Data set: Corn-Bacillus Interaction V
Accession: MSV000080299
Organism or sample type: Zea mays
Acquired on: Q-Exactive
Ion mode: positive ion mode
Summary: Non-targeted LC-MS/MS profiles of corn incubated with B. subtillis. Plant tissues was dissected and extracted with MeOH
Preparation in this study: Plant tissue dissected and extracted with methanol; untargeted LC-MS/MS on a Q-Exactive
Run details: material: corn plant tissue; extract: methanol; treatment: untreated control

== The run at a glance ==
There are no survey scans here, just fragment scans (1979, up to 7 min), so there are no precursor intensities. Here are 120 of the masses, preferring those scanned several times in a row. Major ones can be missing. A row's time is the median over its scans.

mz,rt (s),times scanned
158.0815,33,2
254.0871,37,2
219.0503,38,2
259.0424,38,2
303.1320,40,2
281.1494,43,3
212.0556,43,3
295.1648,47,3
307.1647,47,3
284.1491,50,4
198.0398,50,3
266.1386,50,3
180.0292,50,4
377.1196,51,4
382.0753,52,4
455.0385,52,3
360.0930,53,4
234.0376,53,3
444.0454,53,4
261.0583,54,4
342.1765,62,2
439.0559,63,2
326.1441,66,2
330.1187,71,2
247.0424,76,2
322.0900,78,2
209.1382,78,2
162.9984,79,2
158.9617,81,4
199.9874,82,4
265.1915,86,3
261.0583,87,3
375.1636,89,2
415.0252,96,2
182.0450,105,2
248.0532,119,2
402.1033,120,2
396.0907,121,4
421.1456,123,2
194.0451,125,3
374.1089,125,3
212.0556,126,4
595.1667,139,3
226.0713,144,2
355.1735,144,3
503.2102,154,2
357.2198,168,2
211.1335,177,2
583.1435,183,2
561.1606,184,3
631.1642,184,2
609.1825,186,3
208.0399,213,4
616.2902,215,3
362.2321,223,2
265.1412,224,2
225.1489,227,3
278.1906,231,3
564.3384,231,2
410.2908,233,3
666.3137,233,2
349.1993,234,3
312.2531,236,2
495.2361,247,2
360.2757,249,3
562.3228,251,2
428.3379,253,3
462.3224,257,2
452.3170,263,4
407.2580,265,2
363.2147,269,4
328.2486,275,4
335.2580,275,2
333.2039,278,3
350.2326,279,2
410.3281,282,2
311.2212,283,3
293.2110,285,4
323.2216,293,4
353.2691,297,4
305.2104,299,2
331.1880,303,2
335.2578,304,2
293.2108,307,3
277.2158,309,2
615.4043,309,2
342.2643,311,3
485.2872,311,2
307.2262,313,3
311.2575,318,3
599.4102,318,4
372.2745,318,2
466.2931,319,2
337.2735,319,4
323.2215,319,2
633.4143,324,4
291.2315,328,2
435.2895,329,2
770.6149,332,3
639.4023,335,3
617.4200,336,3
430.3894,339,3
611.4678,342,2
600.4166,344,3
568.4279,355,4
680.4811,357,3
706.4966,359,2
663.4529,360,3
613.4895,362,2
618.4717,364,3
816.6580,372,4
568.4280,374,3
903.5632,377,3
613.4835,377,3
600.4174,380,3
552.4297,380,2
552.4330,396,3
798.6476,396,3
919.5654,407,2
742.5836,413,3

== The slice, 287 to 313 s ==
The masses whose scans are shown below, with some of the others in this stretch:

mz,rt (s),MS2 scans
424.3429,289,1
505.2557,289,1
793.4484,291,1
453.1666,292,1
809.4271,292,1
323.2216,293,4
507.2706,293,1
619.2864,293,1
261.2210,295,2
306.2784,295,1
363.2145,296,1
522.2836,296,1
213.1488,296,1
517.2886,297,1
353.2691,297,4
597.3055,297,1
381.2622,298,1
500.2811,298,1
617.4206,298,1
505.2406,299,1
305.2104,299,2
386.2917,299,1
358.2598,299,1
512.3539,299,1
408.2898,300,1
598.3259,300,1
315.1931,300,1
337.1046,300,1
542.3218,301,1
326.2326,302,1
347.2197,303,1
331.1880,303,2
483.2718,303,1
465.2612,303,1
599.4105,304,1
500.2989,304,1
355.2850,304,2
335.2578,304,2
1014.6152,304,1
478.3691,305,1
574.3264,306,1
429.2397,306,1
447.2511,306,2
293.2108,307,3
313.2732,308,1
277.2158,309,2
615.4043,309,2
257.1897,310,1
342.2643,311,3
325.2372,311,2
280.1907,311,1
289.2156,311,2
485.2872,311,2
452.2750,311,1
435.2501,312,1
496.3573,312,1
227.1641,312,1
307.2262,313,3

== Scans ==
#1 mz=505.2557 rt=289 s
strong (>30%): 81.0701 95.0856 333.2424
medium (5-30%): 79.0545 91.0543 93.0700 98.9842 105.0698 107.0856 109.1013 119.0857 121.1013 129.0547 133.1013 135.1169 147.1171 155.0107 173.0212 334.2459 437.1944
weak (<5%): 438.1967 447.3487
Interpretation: A weak lead: LPG 18:4, C24H41O9P, [M+H]+.
Peak formulas, by exact mass:
  437.1944 C19H34O9P+ (C5H8 lost)
  333.2424 C21H33O3+
  173.0212 C3H10O6P+
  155.0107 C3H8O5P+
  147.1171 C11H15+
  135.1169 C10H15+
  133.1013 C10H13+
  129.0547 C6H9O3+
  119.0857 C9H11+
  109.1013 C8H13+
  107.0856 C8H11+
  105.0698 C8H9+
  98.9842 H4O4P+
  95.0856 C7H11+
  93.0700 C7H9+
  91.0543 C7H7+
  81.0701 C6H9+
  79.0545 C6H7+

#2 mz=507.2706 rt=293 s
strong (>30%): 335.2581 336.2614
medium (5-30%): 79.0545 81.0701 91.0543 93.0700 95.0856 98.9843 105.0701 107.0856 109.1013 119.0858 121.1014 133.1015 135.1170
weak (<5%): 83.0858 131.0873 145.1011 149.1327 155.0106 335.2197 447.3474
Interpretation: Probably LPG 18:3, C24H43O9P, as [M+H]+.
Peak formulas, by exact mass:
  335.2581 C21H35O3+
  155.0106 C3H8O5P+
  149.1327 C11H17+
  145.1011 C11H13+
  135.1170 C10H15+
  133.1015 C10H13+
  119.0858 C9H11+
  109.1013 C8H13+
  107.0856 C8H11+
  105.0701 C8H9+
  98.9843 H4O4P+
  95.0856 C7H11+
  93.0700 C7H9+
  91.0543 C7H7+
  83.0858 C6H11+
  81.0701 C6H9+
  79.0545 C6H7+

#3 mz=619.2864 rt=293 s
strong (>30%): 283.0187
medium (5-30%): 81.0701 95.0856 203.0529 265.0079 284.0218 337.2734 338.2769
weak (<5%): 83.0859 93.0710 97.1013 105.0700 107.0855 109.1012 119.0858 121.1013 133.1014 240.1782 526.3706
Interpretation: Lipid LPI 18:2 (C27H49O12P, [M+Na]+); chains and positions are not fixed.
Peak formulas, by exact mass:
  283.0187 C6H13NaO9P+
  265.0079 C6H11NaO8P+
  203.0529 C6H12NaO6+
  133.1014 C10H13+
  95.0856 C7H11+
  81.0701 C6H9+

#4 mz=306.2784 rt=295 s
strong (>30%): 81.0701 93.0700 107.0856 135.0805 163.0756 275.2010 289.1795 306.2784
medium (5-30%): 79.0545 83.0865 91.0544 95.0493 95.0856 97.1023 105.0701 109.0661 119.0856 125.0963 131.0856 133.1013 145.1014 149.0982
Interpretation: Composition C20H36NO+; not identified further. This scan alone may not settle the call.
Peak formulas, by exact mass:
  306.2784 C20H36NO+ precursor
  145.1014 C11H13+
  135.0805 C9H11O+
  133.1013 C10H13+
  131.0856 C10H11+
  125.0963 C8H13O+
  119.0856 C9H11+
  107.0856 C8H11+
  105.0701 C8H9+
  95.0856 C7H11+
  95.0493 C6H7O+
  93.0700 C7H9+
  91.0544 C7H7+
  83.0865 C6H11+
  81.0701 C6H9+
  79.0545 C6H7+

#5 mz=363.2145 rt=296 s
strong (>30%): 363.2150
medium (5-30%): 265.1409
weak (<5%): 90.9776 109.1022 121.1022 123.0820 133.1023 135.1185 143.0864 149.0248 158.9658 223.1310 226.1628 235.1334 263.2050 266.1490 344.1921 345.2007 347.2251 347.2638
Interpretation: C19H32NaO5+; most likely C19H32O5 as [M+Na]+. No structure assigned.
Peak formulas, by exact mass:
  363.2150 C19H32NaO5+ precursor
  265.1409 C13H22NaO4+ (C6H10O lost)
  235.1334 C14H19O3+
  223.1310 C11H20NaO3+
  143.0864 C11H11+
  133.1023 C10H13+
  109.1022 C8H13+

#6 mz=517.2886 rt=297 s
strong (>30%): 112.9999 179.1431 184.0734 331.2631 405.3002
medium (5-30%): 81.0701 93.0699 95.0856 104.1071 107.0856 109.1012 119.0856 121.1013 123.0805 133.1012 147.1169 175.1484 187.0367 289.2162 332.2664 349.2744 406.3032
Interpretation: Low-mass fragments fit 147.1169 C11H15+, 133.1012 C10H13+, 119.0856 C9H11+, 109.1012 C8H13+, 107.0856 C8H11+, 104.1071 C5H14NO+, 95.0856 C7H11+, 93.0699 C7H9+, 81.0701 C6H9+. No formula scored well. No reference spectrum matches.

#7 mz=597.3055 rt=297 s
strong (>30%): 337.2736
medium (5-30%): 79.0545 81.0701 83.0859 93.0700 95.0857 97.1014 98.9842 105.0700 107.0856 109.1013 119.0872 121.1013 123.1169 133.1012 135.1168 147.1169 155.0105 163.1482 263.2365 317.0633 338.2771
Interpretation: Elutes with scan 3, and together they fit one molecule, C27H49O12P, as [M+Na]+ there and [M+H]+ here. A weak lead: LPI 18:2, C27H49O12P, [M+H]+.
Peak formulas, by exact mass:
  337.2736 C21H37O3+
  317.0633 C9H18O10P+
  263.2365 C18H31O+
  163.1482 C12H19+
  155.0105 C3H8O5P+
  147.1169 C11H15+
  135.1168 C10H15+
  133.1012 C10H13+
  123.1169 C9H15+
  109.1013 C8H13+
  107.0856 C8H11+
  105.0700 C8H9+
  98.9842 H4O4P+
  97.1014 C7H13+
  95.0857 C7H11+
  93.0700 C7H9+
  83.0859 C6H11+
  81.0701 C6H9+
  79.0545 C6H7+

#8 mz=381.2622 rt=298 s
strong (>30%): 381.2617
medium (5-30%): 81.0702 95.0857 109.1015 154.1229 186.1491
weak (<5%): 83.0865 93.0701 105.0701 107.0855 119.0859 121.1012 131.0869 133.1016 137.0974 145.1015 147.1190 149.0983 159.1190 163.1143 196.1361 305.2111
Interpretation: Ion formula probably C20H38NaO5+. This ion alone may not settle the call.

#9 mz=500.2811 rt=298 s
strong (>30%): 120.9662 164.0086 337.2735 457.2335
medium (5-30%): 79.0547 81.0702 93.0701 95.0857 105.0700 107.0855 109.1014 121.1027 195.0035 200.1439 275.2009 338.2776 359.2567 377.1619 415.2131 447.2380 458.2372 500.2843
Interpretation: Low-mass fragments fit 109.1014 C8H13+, 107.0855 C8H11+, 105.0700 C8H9+, 95.0857 C7H11+, 93.0701 C7H9+, 81.0702 C6H9+, 79.0547 C6H7+. No formula scored well. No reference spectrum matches.

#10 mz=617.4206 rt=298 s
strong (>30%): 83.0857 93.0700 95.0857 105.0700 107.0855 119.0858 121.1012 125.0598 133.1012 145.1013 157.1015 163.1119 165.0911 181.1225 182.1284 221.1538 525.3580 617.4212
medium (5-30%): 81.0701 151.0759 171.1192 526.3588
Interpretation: C40H57O5+; most likely C40H56O5 as [M+H]+. No structure assigned. Likely class: Prenol lipids.
Peak formulas, by exact mass:
  617.4212 C40H57O5+ precursor
  526.3588 C40H46+•
  525.3580 C33H49O5+ (C7H8 lost)
  221.1538 C14H21O2+
  181.1225 C11H17O2+
  165.0911 C10H13O2+
  163.1119 C11H15O+
  157.1015 C12H13+
  151.0759 C9H11O2+
  145.1013 C11H13+
  133.1012 C10H13+
  125.0598 C7H9O2+
  119.0858 C9H11+
  107.0855 C8H11+
  105.0700 C8H9+
  95.0857 C7H11+
  93.0700 C7H9+
  83.0857 C6H11+
  81.0701 C6H9+

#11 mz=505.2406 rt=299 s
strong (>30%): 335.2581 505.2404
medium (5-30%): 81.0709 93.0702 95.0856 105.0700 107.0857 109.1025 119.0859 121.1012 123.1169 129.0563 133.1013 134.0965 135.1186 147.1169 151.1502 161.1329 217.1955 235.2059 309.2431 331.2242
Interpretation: Low-mass fragments fit 161.1329 C12H17+, 147.1169 C11H15+, 134.0965 C9H12N+, 133.1013 C10H13+, 123.1169 C9H15+, 119.0859 C9H11+, 107.0857 C8H11+, 105.0700 C8H9+, 95.0856 C7H11+, 93.0702 C7H9+, 81.0709 C6H9+. Tentative formulas, best first: C22H37N2O11+ 0.16. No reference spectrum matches.

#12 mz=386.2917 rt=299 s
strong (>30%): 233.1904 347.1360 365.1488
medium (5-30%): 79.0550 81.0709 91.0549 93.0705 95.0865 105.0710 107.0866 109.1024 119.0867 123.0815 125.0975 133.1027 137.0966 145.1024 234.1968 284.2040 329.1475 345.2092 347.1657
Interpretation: Ion formula probably C21H40NO5+. This scan alone may not settle the call. Some main peaks are unassigned, so the spectrum may be mixed.

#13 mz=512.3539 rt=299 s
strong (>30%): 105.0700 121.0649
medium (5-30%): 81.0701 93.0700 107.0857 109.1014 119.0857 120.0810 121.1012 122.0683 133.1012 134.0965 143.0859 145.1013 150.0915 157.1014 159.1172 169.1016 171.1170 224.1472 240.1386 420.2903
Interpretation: Low-mass fragments fit 171.1170 C13H15+, 169.1016 C13H13+, 159.1172 C12H15+, 157.1014 C12H13+, 145.1013 C11H13+, 143.0859 C11H11+, 134.0965 C9H12N+, 133.1012 C10H13+, 120.0810 C8H10N+, 119.0857 C9H11+, 109.1014 C8H13+, 107.0857 C8H11+, 105.0700 C8H9+, 93.0700 C7H9+, 81.0701 C6H9+. Tentative formulas, best first: C35H46NO2+ 0.38. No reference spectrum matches.

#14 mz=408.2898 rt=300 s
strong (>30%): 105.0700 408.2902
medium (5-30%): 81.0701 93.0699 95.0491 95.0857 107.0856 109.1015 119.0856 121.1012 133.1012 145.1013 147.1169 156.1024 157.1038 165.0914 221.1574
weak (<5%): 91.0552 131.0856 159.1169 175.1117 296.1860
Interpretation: Low-mass fragments fit 159.1169 C12H15+, 156.1024 C8H14NO2+, 147.1169 C11H15+, 145.1013 C11H13+, 133.1012 C10H13+, 131.0856 C10H11+, 119.0856 C9H11+, 109.1015 C8H13+, 107.0856 C8H11+, 105.0700 C8H9+, 95.0857 C7H11+, 93.0699 C7H9+, 91.0552 C7H7+, 81.0701 C6H9+. No formula scored well. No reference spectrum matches.

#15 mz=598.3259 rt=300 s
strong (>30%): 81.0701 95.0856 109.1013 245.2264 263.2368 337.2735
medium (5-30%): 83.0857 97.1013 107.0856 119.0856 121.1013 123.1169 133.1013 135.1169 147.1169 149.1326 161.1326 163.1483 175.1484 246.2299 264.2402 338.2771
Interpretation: A weak lead: SQMG 18:2, C27H48O11S, [M+NH4]+.
Peak formulas, by exact mass:
  337.2735 C21H37O3+
  263.2368 C18H31O+
  245.2264 C18H29+
  175.1484 C13H19+
  163.1483 C12H19+
  161.1326 C12H17+
  149.1326 C11H17+
  147.1169 C11H15+
  135.1169 C10H15+
  133.1013 C10H13+
  123.1169 C9H15+
  119.0856 C9H11+
  109.1013 C8H13+
  107.0856 C8H11+
  97.1013 C7H13+
  95.0856 C7H11+
  83.0857 C6H11+
  81.0701 C6H9+

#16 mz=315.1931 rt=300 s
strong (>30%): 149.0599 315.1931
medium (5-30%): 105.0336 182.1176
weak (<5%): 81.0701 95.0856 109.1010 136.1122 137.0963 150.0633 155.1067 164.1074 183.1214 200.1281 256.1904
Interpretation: Ion formula probably C18H28NaO3+.
Possible structures for C18H28O3 [M+Na]+ (probability):
  2-nonoxyethyl benzoate, CCCCCCCCCOCCOC(=O)c1ccccc1 (50%)
  other (50%)
Peak formulas, by exact mass:
  315.1931 C18H28NaO3+ precursor
  155.1067 C9H15O2+
  149.0599 C9H9O2+
  105.0336 C7H5O+

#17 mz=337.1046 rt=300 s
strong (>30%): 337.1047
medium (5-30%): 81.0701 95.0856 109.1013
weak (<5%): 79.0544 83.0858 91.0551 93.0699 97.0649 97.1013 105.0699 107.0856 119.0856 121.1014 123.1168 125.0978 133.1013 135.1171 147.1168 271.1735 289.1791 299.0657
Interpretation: C18H18NaO5+; most likely C18H18O5 as [M+Na]+. No structure assigned.
Peak formulas, by exact mass:
  337.1047 C18H18NaO5+ precursor
  147.1168 C11H15+
  135.1171 C10H15+
  133.1013 C10H13+
  119.0856 C9H11+
  109.1013 C8H13+
  107.0856 C8H11+
  105.0699 C8H9+
  97.1013 C7H13+
  97.0649 C6H9O+
  95.0856 C7H11+
  93.0699 C7H9+
  91.0551 C7H7+
  83.0858 C6H11+
  81.0701 C6H9+
  79.0544 C6H7+

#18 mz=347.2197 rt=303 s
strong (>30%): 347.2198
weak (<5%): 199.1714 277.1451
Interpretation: Ion formula probably C19H32NaO4+. This scan alone may not settle the call.

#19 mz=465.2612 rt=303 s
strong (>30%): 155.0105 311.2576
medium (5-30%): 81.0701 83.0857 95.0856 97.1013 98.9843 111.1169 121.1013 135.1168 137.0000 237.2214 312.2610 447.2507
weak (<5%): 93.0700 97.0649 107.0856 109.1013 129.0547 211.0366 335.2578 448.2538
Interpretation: Ion formula probably C22H42O8P+.
Peak formulas, by exact mass:
  447.2507 C22H40O7P+ (H2O lost)
  311.2576 C19H35O3+
  237.2214 C16H29O+
  155.0105 C3H8O5P+
  137.0000 C3H6O4P+
  135.1168 C10H15+
  111.1169 C8H15+
  98.9843 H4O4P+
  97.1013 C7H13+
  95.0856 C7H11+
  83.0857 C6H11+
  81.0701 C6H9+

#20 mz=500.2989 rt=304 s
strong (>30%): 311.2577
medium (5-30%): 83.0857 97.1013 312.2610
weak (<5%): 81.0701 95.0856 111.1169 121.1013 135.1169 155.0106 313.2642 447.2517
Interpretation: C22H47NO9P+; most likely C22H43O9P as [M+NH4]+. No structure assigned. Likely class: Glycerophospholipids.
Peak formulas, by exact mass:
  311.2577 C19H35O3+
  111.1169 C8H15+
  97.1013 C7H13+
  83.0857 C6H11+

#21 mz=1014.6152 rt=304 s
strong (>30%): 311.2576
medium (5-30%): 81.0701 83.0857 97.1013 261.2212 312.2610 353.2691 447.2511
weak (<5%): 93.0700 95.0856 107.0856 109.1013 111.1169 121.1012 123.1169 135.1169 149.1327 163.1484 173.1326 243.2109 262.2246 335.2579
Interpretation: Low-mass fragments fit 97.1013 C7H13+, 83.0857 C6H11+, 81.0701 C6H9+. No formula scored well. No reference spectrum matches.

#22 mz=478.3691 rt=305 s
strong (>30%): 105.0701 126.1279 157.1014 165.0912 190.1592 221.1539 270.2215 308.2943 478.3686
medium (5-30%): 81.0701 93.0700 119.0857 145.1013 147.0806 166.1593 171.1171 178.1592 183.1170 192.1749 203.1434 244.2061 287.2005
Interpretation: Tentative formulas, best first: C32H48NO2+ 0.76. If C32H48NO2+: fragments: 308.2943 C20H38NO+, 287.2005 C19H27O2+, 270.2215 C19H28N+, 244.2061 C17H26N+, 221.1539 C14H21O2+, 203.1434 C14H19O+, 192.1749 C13H22N+, 190.1592 C13H20N+, 183.1170 C14H15+, 178.1592 C12H20N+, 171.1171 C13H15+, 166.1593 C11H20N+, 165.0912 C10H13O2+, 157.1014 C12H13+, 147.0806 C10H11O+, 145.1013 C11H13+, 126.1279 C8H16N+, 119.0857 C9H11+, 105.0701 C8H9+, 93.0700 C7H9+, 81.0701 C6H9+. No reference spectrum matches.

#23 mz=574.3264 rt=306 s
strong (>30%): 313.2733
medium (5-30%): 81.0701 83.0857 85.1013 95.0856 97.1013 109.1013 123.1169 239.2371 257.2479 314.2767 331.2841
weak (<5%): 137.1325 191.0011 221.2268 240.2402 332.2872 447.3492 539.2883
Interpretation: A weak lead: SQMG 16:0, C25H48O11S, [M+NH4]+.
Peak formulas, by exact mass:
  331.2841 C19H39O4+
  313.2733 C19H37O3+
  257.2479 C16H33O2+
  239.2371 C16H31O+
  123.1169 C9H15+
  109.1013 C8H13+
  97.1013 C7H13+
  95.0856 C7H11+
  85.1013 C6H13+
  83.0857 C6H11+
  81.0701 C6H9+

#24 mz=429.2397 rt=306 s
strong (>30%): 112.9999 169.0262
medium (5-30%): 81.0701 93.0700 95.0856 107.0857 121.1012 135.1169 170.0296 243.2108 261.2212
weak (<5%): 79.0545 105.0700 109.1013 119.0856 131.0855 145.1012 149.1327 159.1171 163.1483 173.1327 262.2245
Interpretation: Low-mass fragments fit 135.1169 C10H15+, 107.0857 C8H11+, 95.0856 C7H11+, 93.0700 C7H9+, 81.0701 C6H9+. Tentative formulas, best first: C22H38O6P+ 0.45. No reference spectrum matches.

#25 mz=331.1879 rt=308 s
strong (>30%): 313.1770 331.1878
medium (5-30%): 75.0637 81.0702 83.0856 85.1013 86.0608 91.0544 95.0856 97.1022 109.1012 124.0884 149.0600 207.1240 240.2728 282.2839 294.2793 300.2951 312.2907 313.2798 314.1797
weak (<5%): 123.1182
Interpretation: Ion formula probably C18H28NaO4+. This scan alone may not settle the call.
Peak formulas, by exact mass:
  331.1878 C18H28NaO4+ precursor
  313.1770 C18H26NaO3+ (H2O lost)
  149.0600 C9H9O2+
  109.1012 C8H13+
  97.1022 C7H13+
  95.0856 C7H11+
  91.0544 C7H7+
  85.1013 C6H13+
  83.0856 C6H11+
  81.0702 C6H9+

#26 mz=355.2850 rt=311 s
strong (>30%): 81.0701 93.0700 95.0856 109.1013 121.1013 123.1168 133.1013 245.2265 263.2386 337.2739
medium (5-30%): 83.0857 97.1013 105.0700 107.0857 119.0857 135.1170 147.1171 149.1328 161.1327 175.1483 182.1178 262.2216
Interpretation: C21H39O4+; most likely C21H38O4 as [M+H]+. No structure assigned.
Peak formulas, by exact mass:
  337.2739 C21H37O3+ (H2O lost)
  263.2386 C18H31O+ (C3H8O3 lost)
  245.2265 C18H29+
  175.1483 C13H19+
  161.1327 C12H17+
  149.1328 C11H17+
  147.1171 C11H15+
  135.1170 C10H15+
  133.1013 C10H13+
  123.1168 C9H15+
  119.0857 C9H11+
  109.1013 C8H13+
  107.0857 C8H11+
  105.0700 C8H9+
  97.1013 C7H13+
  95.0856 C7H11+
  93.0700 C7H9+
  83.0857 C6H11+
  81.0701 C6H9+

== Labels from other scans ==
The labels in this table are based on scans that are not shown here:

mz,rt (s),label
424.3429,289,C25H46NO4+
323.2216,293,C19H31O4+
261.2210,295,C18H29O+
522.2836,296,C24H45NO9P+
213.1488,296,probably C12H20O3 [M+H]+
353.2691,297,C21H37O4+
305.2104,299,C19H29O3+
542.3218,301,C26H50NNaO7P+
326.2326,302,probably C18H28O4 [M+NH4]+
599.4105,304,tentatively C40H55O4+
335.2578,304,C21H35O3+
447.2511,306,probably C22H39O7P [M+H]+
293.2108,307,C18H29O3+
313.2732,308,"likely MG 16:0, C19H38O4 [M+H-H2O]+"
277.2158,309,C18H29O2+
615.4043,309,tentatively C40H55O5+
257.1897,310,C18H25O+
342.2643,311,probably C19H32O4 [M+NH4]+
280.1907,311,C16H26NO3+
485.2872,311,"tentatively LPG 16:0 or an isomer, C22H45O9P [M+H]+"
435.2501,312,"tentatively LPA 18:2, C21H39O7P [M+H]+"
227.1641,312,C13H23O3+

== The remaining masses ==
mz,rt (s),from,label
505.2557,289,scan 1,"tentatively LPG 18:4, C24H41O9P [M+H]+"
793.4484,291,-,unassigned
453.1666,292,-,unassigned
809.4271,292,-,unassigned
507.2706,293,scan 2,"likely LPG 18:3, C24H43O9P [M+H]+"
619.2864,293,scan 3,"LPI 18:2, C27H49O12P [M+Na]+"
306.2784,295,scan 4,probably C20H36NO+
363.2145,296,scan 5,probably C19H32O5 [M+Na]+
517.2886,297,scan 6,unassigned
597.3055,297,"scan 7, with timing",probably [M+H]+ of the molecule that gives 619.2864 (LPI 18:2)
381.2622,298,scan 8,tentatively C20H38NaO5+
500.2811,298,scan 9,unassigned
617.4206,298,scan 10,probably C40H56O5 [M+H]+
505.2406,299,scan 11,unassigned
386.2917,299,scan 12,tentatively C21H40NO5+ (the spectrum may be mixed)
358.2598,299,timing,probably [M+NH4]+ of the molecule that gives 363.2145 (C19H32O5)
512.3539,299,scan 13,unassigned
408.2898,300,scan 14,unassigned
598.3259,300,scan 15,"tentatively SQMG 18:2, C27H48O11S [M+NH4]+"
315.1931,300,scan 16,tentatively C18H28NaO3+
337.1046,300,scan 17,probably C18H18O5 [M+Na]+
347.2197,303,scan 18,tentatively C19H32NaO4+
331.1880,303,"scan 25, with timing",probably [M+Na]+ of the molecule that gives 326.2326 (C18H28O4)
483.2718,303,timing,probably [M+H]+ of the molecule that gives 500.2989 (C22H43O9P)
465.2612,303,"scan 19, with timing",probably [M+H-H2O]+ of the molecule that gives 500.2989 (C22H43O9P)
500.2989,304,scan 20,probably C22H43O9P [M+NH4]+
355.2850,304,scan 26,probably C21H38O4 [M+H]+
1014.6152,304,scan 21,unassigned
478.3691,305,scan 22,unassigned
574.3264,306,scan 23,"tentatively SQMG 16:0, C25H48O11S [M+NH4]+"
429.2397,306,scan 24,unassigned
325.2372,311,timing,probably [M+H]+ of the molecule that gives 342.2643 (C19H32O4)
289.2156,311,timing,probably [M+H-2H2O]+ of the molecule that gives 342.2643 (C19H32O4)
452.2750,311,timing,probably [M+NH4]+ of the molecule that gives 435.2501 (tentatively LPA 18:2)
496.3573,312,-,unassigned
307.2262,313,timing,probably [M+H-H2O]+ of the molecule that gives 342.2643 (C19H32O4)

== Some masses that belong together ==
- At 293 s, 2 masses probably come from one molecule, LPI 18:2 (C27H49O12P): 619.2864 [M+Na]+ and 597.3055 [M+H]+.
- At 296 s, 2 masses probably come from one molecule, C19H32O5: 363.2145 [M+Na]+ and 358.2598 [M+NH4]+.
- At 302 s, 2 masses probably come from one molecule, C18H28O4: 326.2326 [M+NH4]+ and 331.1880 [M+Na]+.
- At 304 s, 3 masses probably come from one molecule, C22H43O9P: 500.2989 [M+NH4]+, 483.2718 [M+H]+ and 465.2612 [M+H-H2O]+.
- At 311 s, 4 masses probably come from one molecule, C19H32O4: 342.2643 [M+NH4]+, 325.2372 [M+H]+, 307.2262 [M+H-H2O]+ and 289.2156 [M+H-2H2O]+.
- At 312 s, 2 masses probably come from one molecule, tentatively LPA 18:2 (C21H39O7P): 435.2501 [M+H]+ and 452.2750 [M+NH4]+.